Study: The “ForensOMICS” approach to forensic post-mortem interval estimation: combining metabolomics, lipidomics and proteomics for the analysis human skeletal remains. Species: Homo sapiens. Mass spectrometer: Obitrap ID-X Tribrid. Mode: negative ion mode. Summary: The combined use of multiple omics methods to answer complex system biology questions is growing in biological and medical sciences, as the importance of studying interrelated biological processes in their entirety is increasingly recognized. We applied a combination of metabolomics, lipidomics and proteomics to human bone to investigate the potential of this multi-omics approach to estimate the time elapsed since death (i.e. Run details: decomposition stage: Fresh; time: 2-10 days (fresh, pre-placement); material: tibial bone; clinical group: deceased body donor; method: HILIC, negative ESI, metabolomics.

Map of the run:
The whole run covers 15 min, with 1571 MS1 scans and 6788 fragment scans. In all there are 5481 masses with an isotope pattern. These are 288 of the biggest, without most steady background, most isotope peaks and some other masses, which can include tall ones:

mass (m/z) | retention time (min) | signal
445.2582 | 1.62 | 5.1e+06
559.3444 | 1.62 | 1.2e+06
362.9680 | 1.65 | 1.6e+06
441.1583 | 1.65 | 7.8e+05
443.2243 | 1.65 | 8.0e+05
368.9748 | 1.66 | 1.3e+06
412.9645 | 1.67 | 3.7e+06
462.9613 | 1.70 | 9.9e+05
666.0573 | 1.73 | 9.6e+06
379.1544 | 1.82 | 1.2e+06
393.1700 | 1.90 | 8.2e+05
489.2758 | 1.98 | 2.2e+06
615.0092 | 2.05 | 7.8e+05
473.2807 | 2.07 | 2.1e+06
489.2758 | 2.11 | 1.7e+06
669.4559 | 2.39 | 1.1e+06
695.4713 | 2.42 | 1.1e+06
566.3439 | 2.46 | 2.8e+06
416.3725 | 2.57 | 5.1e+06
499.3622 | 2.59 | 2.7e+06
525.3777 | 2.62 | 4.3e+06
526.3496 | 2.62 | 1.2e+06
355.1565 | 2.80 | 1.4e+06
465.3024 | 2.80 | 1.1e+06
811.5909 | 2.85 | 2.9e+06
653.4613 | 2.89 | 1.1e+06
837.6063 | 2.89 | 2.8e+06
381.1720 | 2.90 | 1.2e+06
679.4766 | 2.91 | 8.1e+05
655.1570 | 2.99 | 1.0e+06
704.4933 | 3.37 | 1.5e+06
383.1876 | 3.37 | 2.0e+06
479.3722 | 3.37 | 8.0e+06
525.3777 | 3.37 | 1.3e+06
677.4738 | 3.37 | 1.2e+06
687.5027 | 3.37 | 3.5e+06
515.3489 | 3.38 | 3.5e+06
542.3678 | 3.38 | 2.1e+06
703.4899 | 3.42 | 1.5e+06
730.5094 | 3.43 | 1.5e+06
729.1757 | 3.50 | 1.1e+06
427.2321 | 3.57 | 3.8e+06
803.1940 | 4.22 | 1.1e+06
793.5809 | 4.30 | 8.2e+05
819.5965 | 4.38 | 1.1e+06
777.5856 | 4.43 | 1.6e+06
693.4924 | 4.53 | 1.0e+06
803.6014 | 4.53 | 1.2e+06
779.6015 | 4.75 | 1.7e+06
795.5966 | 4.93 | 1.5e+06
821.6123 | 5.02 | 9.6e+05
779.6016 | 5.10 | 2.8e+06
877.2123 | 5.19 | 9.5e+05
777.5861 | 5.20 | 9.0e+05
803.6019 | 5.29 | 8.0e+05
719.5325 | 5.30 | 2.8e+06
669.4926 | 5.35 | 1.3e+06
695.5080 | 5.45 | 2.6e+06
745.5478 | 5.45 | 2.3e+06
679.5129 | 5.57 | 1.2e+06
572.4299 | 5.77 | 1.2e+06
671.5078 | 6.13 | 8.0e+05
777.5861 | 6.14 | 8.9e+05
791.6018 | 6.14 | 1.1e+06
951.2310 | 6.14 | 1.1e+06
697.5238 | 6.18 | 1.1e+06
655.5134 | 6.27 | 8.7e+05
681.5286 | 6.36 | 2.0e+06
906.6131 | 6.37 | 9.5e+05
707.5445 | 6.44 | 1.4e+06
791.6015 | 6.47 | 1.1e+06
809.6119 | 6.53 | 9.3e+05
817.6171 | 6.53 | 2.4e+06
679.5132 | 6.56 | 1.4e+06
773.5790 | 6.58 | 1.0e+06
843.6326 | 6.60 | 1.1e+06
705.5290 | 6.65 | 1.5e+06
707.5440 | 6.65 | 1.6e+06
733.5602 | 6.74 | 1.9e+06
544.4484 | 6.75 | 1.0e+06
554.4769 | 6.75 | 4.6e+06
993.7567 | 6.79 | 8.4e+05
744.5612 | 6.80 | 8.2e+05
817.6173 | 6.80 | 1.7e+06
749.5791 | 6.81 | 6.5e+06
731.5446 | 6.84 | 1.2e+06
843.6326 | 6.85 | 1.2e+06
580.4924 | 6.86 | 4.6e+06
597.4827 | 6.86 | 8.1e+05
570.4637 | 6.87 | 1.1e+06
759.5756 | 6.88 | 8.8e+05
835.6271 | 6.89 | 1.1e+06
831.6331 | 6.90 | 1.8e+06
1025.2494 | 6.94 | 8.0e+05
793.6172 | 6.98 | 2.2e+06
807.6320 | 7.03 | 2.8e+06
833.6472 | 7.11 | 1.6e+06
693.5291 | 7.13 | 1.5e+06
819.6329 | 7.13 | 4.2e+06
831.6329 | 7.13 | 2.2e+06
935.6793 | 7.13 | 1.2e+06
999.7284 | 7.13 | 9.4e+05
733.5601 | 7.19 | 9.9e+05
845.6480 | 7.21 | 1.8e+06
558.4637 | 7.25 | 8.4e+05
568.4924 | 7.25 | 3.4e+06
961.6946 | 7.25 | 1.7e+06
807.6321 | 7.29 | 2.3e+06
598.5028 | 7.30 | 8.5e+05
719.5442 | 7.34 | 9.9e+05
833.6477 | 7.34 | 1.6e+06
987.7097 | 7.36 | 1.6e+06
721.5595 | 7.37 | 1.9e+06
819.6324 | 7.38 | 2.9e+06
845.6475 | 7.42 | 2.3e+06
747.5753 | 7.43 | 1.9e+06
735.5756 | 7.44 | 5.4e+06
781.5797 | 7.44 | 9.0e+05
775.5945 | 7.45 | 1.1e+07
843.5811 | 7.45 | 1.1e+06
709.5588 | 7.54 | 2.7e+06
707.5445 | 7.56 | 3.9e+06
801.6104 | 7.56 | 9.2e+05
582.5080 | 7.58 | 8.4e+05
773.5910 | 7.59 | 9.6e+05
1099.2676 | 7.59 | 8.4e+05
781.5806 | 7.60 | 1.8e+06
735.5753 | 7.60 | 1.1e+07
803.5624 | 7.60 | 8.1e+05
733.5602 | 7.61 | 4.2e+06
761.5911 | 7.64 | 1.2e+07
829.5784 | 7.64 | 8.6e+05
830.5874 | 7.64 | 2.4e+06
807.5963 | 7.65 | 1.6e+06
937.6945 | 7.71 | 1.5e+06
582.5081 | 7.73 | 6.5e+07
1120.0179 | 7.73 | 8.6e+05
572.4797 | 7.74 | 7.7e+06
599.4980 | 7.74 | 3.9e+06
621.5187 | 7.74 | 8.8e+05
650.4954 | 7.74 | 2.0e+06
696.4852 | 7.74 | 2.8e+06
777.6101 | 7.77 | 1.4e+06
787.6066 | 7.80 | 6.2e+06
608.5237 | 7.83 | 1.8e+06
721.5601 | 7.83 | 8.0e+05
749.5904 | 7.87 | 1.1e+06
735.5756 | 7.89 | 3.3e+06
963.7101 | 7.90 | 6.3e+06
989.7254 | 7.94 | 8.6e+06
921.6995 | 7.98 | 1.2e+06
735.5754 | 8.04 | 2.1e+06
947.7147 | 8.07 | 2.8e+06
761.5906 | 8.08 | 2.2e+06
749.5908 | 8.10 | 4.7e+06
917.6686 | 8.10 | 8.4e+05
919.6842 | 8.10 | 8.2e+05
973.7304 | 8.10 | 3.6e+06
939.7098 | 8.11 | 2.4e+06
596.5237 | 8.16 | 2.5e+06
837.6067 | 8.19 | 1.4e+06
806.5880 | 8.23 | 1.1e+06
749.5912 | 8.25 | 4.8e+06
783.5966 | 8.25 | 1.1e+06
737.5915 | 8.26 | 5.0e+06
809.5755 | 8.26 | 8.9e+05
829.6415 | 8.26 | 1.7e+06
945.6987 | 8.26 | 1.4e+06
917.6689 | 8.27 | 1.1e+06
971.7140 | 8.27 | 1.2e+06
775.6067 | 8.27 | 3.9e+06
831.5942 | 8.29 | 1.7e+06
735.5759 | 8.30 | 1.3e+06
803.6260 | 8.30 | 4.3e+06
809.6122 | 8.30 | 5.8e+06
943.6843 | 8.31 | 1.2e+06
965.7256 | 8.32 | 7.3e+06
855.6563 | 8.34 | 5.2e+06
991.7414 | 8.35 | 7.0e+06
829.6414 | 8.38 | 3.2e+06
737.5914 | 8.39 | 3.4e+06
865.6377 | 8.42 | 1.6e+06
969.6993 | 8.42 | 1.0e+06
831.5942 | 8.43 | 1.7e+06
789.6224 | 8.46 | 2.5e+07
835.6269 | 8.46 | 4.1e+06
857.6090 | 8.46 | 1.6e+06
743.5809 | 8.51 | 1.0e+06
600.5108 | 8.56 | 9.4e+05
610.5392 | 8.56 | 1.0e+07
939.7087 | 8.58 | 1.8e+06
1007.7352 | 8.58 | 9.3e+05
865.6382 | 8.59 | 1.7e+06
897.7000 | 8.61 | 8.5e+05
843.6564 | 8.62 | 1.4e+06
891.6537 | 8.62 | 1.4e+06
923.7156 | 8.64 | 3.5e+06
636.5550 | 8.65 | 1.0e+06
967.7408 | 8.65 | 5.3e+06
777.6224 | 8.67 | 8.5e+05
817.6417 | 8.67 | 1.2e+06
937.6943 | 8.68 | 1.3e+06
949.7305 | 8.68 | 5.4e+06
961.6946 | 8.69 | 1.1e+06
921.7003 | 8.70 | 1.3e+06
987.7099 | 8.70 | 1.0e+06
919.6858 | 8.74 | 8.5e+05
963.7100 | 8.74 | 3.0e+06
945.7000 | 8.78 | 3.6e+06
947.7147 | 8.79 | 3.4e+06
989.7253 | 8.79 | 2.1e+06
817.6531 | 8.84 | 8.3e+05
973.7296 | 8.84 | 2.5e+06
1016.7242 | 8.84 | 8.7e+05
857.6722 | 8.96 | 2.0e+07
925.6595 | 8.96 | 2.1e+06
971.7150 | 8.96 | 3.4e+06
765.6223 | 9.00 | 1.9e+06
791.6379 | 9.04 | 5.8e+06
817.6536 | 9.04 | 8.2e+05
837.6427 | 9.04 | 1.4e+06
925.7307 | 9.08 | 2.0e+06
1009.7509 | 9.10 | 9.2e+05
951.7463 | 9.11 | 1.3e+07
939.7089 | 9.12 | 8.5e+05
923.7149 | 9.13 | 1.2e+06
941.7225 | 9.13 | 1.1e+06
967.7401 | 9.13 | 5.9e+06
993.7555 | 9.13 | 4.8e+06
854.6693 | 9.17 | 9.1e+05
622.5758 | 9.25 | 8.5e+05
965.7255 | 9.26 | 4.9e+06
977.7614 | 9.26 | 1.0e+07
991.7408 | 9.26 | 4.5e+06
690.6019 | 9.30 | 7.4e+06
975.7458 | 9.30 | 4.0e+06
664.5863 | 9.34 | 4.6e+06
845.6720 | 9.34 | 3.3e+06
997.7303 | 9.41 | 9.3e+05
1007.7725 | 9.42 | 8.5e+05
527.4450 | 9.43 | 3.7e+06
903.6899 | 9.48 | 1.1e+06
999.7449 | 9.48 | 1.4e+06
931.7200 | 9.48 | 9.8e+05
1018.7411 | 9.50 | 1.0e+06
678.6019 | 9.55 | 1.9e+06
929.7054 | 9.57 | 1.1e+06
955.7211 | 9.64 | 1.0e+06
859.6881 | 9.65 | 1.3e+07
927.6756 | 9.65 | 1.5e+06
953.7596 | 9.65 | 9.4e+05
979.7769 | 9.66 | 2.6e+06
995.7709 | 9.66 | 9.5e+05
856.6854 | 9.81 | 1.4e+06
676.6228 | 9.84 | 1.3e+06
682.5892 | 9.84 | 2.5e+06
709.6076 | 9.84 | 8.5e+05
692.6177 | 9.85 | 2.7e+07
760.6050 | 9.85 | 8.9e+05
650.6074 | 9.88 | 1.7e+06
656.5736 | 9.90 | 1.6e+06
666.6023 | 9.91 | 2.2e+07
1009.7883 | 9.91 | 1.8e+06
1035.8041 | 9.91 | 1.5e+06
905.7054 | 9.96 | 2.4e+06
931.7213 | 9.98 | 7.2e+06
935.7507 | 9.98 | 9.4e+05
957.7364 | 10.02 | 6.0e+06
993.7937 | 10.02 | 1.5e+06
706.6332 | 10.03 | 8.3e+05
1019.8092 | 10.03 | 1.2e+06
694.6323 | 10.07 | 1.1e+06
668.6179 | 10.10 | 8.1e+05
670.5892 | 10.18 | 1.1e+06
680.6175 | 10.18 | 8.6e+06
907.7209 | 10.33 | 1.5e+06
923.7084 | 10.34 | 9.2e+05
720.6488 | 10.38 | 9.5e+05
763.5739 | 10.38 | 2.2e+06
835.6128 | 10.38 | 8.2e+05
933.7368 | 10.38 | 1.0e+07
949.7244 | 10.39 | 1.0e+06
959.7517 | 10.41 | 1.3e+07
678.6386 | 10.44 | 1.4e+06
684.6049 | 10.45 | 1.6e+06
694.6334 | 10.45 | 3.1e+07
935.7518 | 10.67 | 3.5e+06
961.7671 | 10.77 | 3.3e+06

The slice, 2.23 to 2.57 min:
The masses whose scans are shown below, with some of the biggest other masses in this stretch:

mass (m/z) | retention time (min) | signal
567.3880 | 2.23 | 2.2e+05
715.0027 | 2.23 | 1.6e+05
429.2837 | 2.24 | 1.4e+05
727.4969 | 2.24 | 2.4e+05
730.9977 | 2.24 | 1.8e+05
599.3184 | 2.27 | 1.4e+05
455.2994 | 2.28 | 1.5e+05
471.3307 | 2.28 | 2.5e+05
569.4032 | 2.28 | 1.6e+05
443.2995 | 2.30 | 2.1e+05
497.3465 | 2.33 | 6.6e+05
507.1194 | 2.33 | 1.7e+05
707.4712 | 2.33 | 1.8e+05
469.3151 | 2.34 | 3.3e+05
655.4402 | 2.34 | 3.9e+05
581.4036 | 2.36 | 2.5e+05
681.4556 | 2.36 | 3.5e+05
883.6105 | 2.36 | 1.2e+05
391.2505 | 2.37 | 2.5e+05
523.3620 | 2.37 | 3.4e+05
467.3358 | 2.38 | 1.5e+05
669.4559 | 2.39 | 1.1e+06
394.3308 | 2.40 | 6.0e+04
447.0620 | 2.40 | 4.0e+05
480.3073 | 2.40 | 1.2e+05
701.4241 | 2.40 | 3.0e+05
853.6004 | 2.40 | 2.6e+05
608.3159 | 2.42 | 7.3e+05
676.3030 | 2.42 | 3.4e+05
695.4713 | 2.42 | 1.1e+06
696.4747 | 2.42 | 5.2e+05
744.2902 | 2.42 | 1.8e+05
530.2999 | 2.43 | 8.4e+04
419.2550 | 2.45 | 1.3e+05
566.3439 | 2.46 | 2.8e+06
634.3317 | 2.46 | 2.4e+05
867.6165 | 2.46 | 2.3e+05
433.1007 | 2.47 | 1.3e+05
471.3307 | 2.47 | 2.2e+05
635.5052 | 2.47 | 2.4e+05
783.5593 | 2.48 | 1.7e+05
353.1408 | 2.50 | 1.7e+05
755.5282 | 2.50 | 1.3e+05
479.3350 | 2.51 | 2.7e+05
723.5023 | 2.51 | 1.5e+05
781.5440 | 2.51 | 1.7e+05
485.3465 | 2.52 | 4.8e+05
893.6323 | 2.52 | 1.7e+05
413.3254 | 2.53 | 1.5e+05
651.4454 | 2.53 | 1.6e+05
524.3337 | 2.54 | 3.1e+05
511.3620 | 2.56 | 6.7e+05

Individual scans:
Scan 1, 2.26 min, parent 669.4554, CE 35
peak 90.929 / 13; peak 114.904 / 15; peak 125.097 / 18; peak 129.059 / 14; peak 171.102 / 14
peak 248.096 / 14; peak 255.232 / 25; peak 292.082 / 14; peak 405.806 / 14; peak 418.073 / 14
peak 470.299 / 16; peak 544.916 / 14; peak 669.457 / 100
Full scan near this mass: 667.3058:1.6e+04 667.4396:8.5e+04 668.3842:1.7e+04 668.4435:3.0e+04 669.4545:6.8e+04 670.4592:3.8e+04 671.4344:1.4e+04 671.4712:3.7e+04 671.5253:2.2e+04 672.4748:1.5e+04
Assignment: Ion formula C37H65O10-; adduct and structure open. A better scan would help confirm this.

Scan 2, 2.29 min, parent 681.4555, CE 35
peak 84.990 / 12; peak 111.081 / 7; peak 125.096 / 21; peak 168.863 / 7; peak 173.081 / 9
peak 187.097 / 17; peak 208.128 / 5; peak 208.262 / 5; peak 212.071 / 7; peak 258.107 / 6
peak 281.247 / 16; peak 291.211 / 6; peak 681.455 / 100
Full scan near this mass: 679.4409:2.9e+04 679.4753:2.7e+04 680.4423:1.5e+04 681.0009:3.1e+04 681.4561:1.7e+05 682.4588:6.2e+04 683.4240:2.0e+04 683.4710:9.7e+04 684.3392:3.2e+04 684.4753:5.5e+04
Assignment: Best ion formula, uncertain: C38H65O10-.
Assigned peaks:
- 111.081 = C7H11O-
- 125.096 = C8H13O-
- 173.081 = C8H13O4-
- 187.097 = C9H15O4-
- 281.247 = C18H33O2-
- 291.211 = C22H27-
- 681.455 = C38H65O10- precursor

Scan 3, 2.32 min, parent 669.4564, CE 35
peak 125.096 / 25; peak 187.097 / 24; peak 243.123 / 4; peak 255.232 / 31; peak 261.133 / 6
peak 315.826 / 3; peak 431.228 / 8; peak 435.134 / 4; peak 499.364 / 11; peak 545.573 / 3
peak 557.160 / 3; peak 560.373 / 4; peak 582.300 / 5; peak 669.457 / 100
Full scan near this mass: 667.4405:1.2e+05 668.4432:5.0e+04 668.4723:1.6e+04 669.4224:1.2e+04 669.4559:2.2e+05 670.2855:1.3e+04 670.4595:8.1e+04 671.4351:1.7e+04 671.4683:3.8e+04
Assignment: Best ion formula, uncertain: C37H65O10-.
Assigned peaks:
- 125.096 = C8H13O-
- 187.097 = C9H15O4-
- 243.123 = C12H19O5-
- 255.232 = C16H31O2-
- 261.133 = C12H21O6-
- 431.228 = C21H35O9-
- 499.364 = C28H51O7-
- 669.457 = C37H65O10- precursor

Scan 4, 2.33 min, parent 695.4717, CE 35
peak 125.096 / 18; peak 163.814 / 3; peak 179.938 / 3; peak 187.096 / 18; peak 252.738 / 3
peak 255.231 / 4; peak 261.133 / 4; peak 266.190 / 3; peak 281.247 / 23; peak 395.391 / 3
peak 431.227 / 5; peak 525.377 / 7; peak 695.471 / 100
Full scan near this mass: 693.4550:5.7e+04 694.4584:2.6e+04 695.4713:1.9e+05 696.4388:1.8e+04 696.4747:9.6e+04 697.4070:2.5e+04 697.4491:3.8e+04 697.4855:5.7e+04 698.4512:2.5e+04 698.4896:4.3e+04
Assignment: Best ion formula, uncertain: C39H67O10-.
Assigned peaks:
- 125.096 = C8H13O-
- 187.096 = C9H15O4-
- 255.231 = C16H31O2-
- 261.133 = C12H21O6-
- 281.247 = C18H33O2-
- 395.391 = C26H51O2-
- 431.227 = C21H35O9-
- 525.377 = C30H53O7-
- 695.471 = C39H67O10- precursor

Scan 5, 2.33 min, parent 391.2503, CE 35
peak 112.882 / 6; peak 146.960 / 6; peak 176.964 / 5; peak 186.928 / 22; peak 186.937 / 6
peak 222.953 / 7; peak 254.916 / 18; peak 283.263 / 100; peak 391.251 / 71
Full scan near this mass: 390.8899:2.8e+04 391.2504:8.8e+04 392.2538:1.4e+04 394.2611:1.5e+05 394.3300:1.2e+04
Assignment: Likely formula C20H40O5S ([M-H]-, ion C20H39O5S-).
Assigned peaks:
- 283.263 = C18H35O2-
- 391.251 = C20H39O5S- precursor
Possible structures for C20H40O5S [M-H]- (probability):
- 2-octadecanoyloxyethanesulfonic acid, CCCCCCCCCCCCCCCCCC(=O)OCCS(=O)(=O)O, p=31%
- none of these, p=69%

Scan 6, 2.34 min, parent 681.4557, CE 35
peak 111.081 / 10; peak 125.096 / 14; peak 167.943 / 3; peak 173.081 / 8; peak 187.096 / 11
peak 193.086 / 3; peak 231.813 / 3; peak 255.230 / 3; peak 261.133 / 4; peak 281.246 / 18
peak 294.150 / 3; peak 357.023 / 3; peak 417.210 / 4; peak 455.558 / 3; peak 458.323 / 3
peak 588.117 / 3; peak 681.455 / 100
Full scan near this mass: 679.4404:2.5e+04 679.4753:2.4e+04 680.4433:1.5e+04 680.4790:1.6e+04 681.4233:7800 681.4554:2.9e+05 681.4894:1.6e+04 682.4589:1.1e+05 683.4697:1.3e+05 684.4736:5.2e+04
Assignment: Best ion formula, uncertain: C38H65O10-.
Assigned peaks:
- 111.081 = C7H11O-
- 125.096 = C8H13O-
- 173.081 = C8H13O4-
- 187.096 = C9H15O4-
- 193.086 = C11H13O3-
- 255.230 = C16H31O2-
- 261.133 = C12H21O6-
- 281.246 = C18H33O2-
- 417.210 = C20H33O9-
- 681.455 = C38H65O10- precursor

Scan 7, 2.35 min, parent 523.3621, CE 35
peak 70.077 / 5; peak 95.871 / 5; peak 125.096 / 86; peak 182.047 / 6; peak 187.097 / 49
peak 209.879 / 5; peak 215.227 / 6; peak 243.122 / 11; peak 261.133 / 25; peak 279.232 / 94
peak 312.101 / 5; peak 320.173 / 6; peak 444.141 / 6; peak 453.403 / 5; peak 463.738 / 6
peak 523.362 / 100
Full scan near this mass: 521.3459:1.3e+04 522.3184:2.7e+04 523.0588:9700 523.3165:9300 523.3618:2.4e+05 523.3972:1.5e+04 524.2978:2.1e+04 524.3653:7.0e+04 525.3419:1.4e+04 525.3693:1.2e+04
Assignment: Best ion formula, uncertain: C30H51O7-.
Assigned peaks:
- 125.096 = C8H13O-
- 187.097 = C9H15O4-
- 243.122 = C12H19O5-
- 261.133 = C12H21O6-
- 279.232 = C18H31O2-
- 523.362 = C30H51O7- precursor

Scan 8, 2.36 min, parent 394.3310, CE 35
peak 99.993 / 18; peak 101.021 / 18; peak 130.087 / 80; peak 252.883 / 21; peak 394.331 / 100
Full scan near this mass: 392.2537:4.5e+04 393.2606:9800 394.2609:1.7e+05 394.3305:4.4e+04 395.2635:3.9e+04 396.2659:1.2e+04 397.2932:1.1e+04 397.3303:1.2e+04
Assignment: Likely formula C24H45NO3 ([M-H]-, ion C24H44NO3-). The spectrum may be mixed.
Assigned peaks:
- 130.087 = C6H12NO2-
- 394.331 = C24H44NO3- precursor

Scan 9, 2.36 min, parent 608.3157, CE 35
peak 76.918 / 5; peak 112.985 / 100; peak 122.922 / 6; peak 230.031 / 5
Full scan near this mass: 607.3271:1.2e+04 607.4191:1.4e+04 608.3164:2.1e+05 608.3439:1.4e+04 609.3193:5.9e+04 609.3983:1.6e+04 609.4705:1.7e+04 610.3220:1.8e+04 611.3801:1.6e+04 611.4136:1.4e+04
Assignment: Best ion formula, uncertain: C26H52NNaO11P-. This ion alone may not settle the call.
Assigned peaks:
- 112.985 = C2H2NaO4-
- 230.031 = C8H8NO7-

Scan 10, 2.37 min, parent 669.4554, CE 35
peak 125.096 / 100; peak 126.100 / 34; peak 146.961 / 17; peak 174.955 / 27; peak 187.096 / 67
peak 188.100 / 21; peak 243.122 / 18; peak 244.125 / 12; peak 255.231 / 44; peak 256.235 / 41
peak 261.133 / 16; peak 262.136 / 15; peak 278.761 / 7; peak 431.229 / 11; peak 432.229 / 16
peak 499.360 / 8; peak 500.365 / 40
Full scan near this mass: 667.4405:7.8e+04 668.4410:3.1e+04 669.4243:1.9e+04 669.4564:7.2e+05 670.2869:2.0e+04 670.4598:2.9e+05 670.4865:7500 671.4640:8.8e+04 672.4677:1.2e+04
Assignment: Best ion formula, uncertain: C37H65O10-.
Assigned peaks:
- 125.096 = C8H13O-
- 187.096 = C9H15O4-
- 243.122 = C12H19O5-
- 255.231 = C16H31O2-
- 261.133 = C12H21O6-
- 431.229 = C21H35O9-
- 499.360 = C28H51O7-

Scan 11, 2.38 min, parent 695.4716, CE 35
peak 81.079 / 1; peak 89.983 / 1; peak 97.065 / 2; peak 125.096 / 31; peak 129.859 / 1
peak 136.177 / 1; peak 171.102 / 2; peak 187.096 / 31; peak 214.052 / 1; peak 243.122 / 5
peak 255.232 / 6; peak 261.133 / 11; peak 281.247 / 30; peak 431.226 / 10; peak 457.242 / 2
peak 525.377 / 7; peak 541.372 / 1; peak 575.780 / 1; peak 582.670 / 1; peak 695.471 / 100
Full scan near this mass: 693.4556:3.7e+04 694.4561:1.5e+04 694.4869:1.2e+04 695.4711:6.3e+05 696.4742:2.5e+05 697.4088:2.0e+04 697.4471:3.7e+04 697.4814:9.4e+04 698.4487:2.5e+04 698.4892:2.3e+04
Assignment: Best ion formula, uncertain: C39H67O10-.
Assigned peaks:
- 97.065 = C6H9O-
- 125.096 = C8H13O-
- 171.102 = C9H15O3-
- 187.096 = C9H15O4-
- 243.122 = C12H19O5-
- 255.232 = C16H31O2-
- 261.133 = C12H21O6-
- 281.247 = C18H33O2-
- 431.226 = C21H35O9-
- 457.242 = C23H37O9-
- 525.377 = C30H53O7-
- 541.372 = C30H53O8-
- 695.471 = C39H67O10- precursor

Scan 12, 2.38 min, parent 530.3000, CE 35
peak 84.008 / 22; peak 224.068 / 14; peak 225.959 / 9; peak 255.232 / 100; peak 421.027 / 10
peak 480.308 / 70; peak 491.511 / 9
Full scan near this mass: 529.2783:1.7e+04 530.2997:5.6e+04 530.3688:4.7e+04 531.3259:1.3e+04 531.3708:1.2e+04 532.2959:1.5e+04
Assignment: Likely the lipid LPC 16:0 (C24H50NO7P, [M+Cl]-).
Assigned peaks:
- 84.008 = C3H2NO2-
- 255.232 = C16H31O2-

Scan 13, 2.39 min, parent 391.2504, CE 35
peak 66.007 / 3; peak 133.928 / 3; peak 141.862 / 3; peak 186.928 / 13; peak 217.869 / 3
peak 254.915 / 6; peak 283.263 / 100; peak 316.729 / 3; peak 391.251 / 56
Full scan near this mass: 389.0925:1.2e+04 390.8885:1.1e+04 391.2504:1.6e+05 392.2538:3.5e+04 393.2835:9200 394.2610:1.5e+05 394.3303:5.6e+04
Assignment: Likely formula C20H40O5S ([M-H]-, ion C20H39O5S-).
Assigned peaks:
- 283.263 = C18H35O2-
- 391.251 = C20H39O5S- precursor
Possible structures for C20H40O5S [M-H]- (probability):
- 2-octadecanoyloxyethanesulfonic acid, CCCCCCCCCCCCCCCCCC(=O)OCCS(=O)(=O)O, p=31%
- none of these, p=69%

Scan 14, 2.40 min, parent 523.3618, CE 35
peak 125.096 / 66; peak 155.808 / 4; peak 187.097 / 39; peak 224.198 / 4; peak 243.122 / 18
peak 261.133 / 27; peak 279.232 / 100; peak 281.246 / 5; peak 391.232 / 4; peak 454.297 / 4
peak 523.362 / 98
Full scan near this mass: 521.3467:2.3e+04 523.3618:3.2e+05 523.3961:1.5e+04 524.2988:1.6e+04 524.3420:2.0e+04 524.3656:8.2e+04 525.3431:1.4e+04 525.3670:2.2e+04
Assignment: Best ion formula, uncertain: C30H51O7-.
Assigned peaks:
- 125.096 = C8H13O-
- 187.097 = C9H15O4-
- 243.122 = C12H19O5-
- 261.133 = C12H21O6-
- 279.232 = C18H31O2-
- 281.246 = C18H33O2-
- 523.362 = C30H51O7- precursor

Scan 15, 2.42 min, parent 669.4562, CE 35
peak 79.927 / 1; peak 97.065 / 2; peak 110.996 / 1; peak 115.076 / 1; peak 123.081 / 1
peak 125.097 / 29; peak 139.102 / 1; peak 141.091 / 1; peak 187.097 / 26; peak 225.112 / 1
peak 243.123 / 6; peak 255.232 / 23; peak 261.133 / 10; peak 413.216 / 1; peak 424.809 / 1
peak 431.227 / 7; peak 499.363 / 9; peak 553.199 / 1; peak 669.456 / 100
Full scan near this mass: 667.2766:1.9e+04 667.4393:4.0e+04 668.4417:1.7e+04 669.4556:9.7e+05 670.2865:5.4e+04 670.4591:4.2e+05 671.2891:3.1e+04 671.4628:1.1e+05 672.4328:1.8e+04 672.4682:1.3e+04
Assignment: Best ion formula, uncertain: C37H65O10-.
Assigned peaks:
- 97.065 = C6H9O-
- 125.097 = C8H13O-
- 187.097 = C9H15O4-
- 243.123 = C12H19O5-
- 255.232 = C16H31O2-
- 261.133 = C12H21O6-
- 431.227 = C21H35O9-
- 499.363 = C28H51O7-
- 669.456 = C37H65O10- precursor

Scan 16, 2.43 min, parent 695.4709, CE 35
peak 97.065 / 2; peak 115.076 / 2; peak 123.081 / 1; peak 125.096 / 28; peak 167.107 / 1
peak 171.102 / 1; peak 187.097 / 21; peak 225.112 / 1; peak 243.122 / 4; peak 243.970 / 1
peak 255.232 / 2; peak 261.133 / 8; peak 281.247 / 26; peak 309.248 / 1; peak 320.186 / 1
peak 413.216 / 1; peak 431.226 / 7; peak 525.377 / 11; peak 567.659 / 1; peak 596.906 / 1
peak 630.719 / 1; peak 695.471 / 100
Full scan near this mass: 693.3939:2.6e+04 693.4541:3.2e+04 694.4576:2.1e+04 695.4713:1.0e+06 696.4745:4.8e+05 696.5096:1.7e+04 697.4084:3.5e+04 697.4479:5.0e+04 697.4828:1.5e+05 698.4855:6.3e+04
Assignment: Best ion formula, uncertain: C39H67O10-.
Assigned peaks:
- 97.065 = C6H9O-
- 115.076 = C6H11O2-
- 123.081 = C8H11O-
- 125.096 = C8H13O-
- 187.097 = C9H15O4-
- 243.122 = C12H19O5-
- 255.232 = C16H31O2-
- 261.133 = C12H21O6-
- 281.247 = C18H33O2-
- 431.226 = C21H35O9-
- 525.377 = C30H53O7-
- 695.471 = C39H67O10- precursor

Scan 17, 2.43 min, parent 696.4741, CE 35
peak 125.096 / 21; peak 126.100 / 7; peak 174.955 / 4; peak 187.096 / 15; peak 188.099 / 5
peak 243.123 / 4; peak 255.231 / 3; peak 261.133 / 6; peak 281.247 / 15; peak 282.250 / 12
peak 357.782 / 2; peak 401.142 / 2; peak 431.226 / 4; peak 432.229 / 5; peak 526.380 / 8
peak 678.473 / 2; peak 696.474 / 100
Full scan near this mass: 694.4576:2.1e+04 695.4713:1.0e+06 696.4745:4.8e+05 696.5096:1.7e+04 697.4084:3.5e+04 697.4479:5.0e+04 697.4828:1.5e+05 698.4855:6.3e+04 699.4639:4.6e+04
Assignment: Best ion formula, uncertain: C39H67O10-.

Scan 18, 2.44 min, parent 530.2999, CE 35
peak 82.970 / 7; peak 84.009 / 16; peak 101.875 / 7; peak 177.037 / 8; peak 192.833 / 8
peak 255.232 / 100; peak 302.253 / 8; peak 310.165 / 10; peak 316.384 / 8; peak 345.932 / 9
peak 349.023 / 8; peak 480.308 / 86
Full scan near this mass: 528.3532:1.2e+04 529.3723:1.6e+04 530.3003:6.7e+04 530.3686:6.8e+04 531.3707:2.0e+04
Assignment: Likely the lipid LPC 16:0 (C24H50NO7P, [M+Cl]-). The spectrum may be mixed.
Assigned peaks:
- 84.009 = C3H2NO2-
- 255.232 = C16H31O2-

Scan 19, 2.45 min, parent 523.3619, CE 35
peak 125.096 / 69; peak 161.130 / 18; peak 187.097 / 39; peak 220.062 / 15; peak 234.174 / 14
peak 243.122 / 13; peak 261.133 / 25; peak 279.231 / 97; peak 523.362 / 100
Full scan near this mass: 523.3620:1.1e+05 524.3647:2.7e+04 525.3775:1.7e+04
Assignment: Best ion formula, uncertain: C30H51O7-.
Assigned peaks:
- 125.096 = C8H13O-
- 187.097 = C9H15O4-
- 243.122 = C12H19O5-
- 261.133 = C12H21O6-
- 279.231 = C18H31O2-
- 523.362 = C30H51O7- precursor

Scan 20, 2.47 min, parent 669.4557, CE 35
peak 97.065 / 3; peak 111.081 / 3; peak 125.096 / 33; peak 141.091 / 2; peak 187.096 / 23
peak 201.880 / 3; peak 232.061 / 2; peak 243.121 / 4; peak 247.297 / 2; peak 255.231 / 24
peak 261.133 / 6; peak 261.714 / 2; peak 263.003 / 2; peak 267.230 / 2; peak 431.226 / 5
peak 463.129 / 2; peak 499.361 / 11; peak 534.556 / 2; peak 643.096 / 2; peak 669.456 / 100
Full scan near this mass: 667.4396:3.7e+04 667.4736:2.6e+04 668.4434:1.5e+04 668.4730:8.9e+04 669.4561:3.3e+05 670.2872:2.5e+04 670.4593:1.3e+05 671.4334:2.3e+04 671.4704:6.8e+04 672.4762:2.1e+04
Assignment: Best ion formula, uncertain: C37H65O10-.
Assigned peaks:
- 97.065 = C6H9O-
- 111.081 = C7H11O-
- 125.096 = C8H13O-
- 141.091 = C8H13O2-
- 187.096 = C9H15O4-
- 243.121 = C12H19O5-
- 255.231 = C16H31O2-
- 261.133 = C12H21O6-
- 263.003 = C8H7O10-
- 267.230 = C17H31O2-
- 431.226 = C21H35O9-
- 499.361 = C28H51O7-
- 669.456 = C37H65O10- precursor

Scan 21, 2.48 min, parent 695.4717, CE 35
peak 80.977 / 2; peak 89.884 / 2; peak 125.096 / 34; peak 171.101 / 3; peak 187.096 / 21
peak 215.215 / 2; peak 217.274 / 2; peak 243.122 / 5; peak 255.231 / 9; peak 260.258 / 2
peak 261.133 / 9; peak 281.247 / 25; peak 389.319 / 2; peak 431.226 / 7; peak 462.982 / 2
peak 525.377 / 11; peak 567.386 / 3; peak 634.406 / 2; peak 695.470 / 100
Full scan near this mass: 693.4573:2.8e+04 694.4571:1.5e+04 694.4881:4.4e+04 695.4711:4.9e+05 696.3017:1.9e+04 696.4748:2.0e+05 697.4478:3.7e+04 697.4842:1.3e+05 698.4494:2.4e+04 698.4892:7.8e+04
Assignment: Best ion formula, uncertain: C39H67O10-.
Assigned peaks:
- 125.096 = C8H13O-
- 171.101 = C9H15O3-
- 187.096 = C9H15O4-
- 243.122 = C12H19O5-
- 255.231 = C16H31O2-
- 261.133 = C12H21O6-
- 281.247 = C18H33O2-
- 431.226 = C21H35O9-
- 525.377 = C30H53O7-
- 567.386 = C32H55O8-
- 695.470 = C39H67O10- precursor

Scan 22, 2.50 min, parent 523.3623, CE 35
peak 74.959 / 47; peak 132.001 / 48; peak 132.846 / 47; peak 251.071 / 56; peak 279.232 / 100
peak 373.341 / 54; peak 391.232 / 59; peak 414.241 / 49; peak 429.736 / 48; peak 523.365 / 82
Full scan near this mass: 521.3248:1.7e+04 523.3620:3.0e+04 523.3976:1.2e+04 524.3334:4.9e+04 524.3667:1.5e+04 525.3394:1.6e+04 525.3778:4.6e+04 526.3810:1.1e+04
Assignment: Ion formula C30H51O7-; adduct and structure open. A better scan would help confirm this. Some main peaks are unassigned, so the spectrum may be mixed.

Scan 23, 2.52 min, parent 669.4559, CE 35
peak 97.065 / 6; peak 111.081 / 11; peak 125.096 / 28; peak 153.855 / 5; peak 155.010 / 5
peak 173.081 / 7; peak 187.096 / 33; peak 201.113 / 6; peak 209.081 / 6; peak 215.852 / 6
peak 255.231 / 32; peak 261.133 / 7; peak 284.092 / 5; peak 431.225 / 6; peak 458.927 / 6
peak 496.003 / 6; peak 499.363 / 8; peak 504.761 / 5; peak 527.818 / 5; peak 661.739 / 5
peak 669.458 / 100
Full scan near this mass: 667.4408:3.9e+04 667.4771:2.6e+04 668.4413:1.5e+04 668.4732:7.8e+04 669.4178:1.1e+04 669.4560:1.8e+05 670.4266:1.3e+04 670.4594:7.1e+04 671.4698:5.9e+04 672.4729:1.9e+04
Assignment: Best ion formula, uncertain: C37H65O10-.
Assigned peaks:
- 97.065 = C6H9O-
- 111.081 = C7H11O-
- 125.096 = C8H13O-
- 173.081 = C8H13O4-
- 187.096 = C9H15O4-
- 201.113 = C10H17O4-
- 209.081 = C11H13O4-
- 255.231 = C16H31O2-
- 261.133 = C12H21O6-
- 431.225 = C21H35O9-
- 499.363 = C28H51O7-
- 669.458 = C37H65O10- precursor

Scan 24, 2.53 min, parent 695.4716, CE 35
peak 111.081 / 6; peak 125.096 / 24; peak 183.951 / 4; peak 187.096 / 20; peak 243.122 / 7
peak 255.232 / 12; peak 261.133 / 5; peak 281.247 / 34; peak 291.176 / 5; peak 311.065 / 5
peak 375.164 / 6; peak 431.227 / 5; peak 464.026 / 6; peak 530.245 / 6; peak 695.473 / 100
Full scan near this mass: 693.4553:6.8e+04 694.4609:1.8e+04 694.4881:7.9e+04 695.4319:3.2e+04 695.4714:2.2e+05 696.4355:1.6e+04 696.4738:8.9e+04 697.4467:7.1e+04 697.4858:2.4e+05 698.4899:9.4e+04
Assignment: Best ion formula, uncertain: C39H67O10-.
Assigned peaks:
- 111.081 = C7H11O-
- 125.096 = C8H13O-
- 187.096 = C9H15O4-
- 243.122 = C12H19O5-
- 255.232 = C16H31O2-
- 261.133 = C12H21O6-
- 281.247 = C18H33O2-
- 291.176 = C21H23O-
- 375.164 = C17H27O9-
- 431.227 = C21H35O9-
- 695.473 = C39H67O10- precursor

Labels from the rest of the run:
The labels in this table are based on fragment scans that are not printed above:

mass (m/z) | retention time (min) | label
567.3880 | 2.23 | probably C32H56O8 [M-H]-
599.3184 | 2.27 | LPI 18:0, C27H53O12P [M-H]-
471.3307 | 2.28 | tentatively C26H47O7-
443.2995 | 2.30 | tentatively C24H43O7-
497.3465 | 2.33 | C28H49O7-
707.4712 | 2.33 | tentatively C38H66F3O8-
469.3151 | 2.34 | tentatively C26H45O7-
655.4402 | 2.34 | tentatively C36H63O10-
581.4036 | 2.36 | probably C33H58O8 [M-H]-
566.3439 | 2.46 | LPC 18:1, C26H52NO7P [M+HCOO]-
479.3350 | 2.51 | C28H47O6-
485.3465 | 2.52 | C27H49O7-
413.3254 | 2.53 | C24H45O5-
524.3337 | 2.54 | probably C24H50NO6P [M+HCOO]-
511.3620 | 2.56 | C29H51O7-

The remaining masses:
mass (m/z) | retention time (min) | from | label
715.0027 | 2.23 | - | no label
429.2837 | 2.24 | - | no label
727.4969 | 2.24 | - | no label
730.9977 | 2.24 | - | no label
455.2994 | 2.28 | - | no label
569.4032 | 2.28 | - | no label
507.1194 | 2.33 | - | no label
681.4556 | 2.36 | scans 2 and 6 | tentatively C38H65O10-
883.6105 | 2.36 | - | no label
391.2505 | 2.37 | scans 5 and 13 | probably C20H40O5S [M-H]-
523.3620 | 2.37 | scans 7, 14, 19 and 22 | tentatively C30H51O7-
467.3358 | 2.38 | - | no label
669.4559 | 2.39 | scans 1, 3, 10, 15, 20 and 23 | probably C37H65O10-
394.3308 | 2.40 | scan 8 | probably C24H45NO3 [M-H]- (the spectrum may be mixed)
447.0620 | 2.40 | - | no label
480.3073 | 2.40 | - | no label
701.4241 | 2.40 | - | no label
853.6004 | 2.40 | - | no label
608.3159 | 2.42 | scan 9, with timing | tentatively C26H52NNaO11P-, though it may just be [M+CF3COO]- of the molecule that gives 530.2999 (likely LPC 16:0)
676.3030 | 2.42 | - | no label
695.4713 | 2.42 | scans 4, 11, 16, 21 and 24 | tentatively C39H67O10-
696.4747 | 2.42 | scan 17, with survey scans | probably an isotope peak of 695.4713
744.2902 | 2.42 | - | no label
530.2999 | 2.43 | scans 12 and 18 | likely LPC 16:0, C24H50NO7P [M+Cl]-
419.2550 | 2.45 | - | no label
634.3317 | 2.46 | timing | probably [M+HCOO+HCOONa]- of the molecule that gives 566.3439 (LPC 18:1)
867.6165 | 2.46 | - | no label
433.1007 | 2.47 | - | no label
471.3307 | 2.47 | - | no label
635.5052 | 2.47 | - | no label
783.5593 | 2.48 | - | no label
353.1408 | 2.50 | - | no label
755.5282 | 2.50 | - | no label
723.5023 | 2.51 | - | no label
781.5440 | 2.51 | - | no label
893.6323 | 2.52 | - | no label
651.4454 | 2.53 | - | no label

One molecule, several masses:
- At 2.46 min, 2 masses probably come from one molecule, LPC 18:1 (C26H52NO7P): 566.3439 [M+HCOO]- and 634.3317 [M+HCOO+HCOONa]-.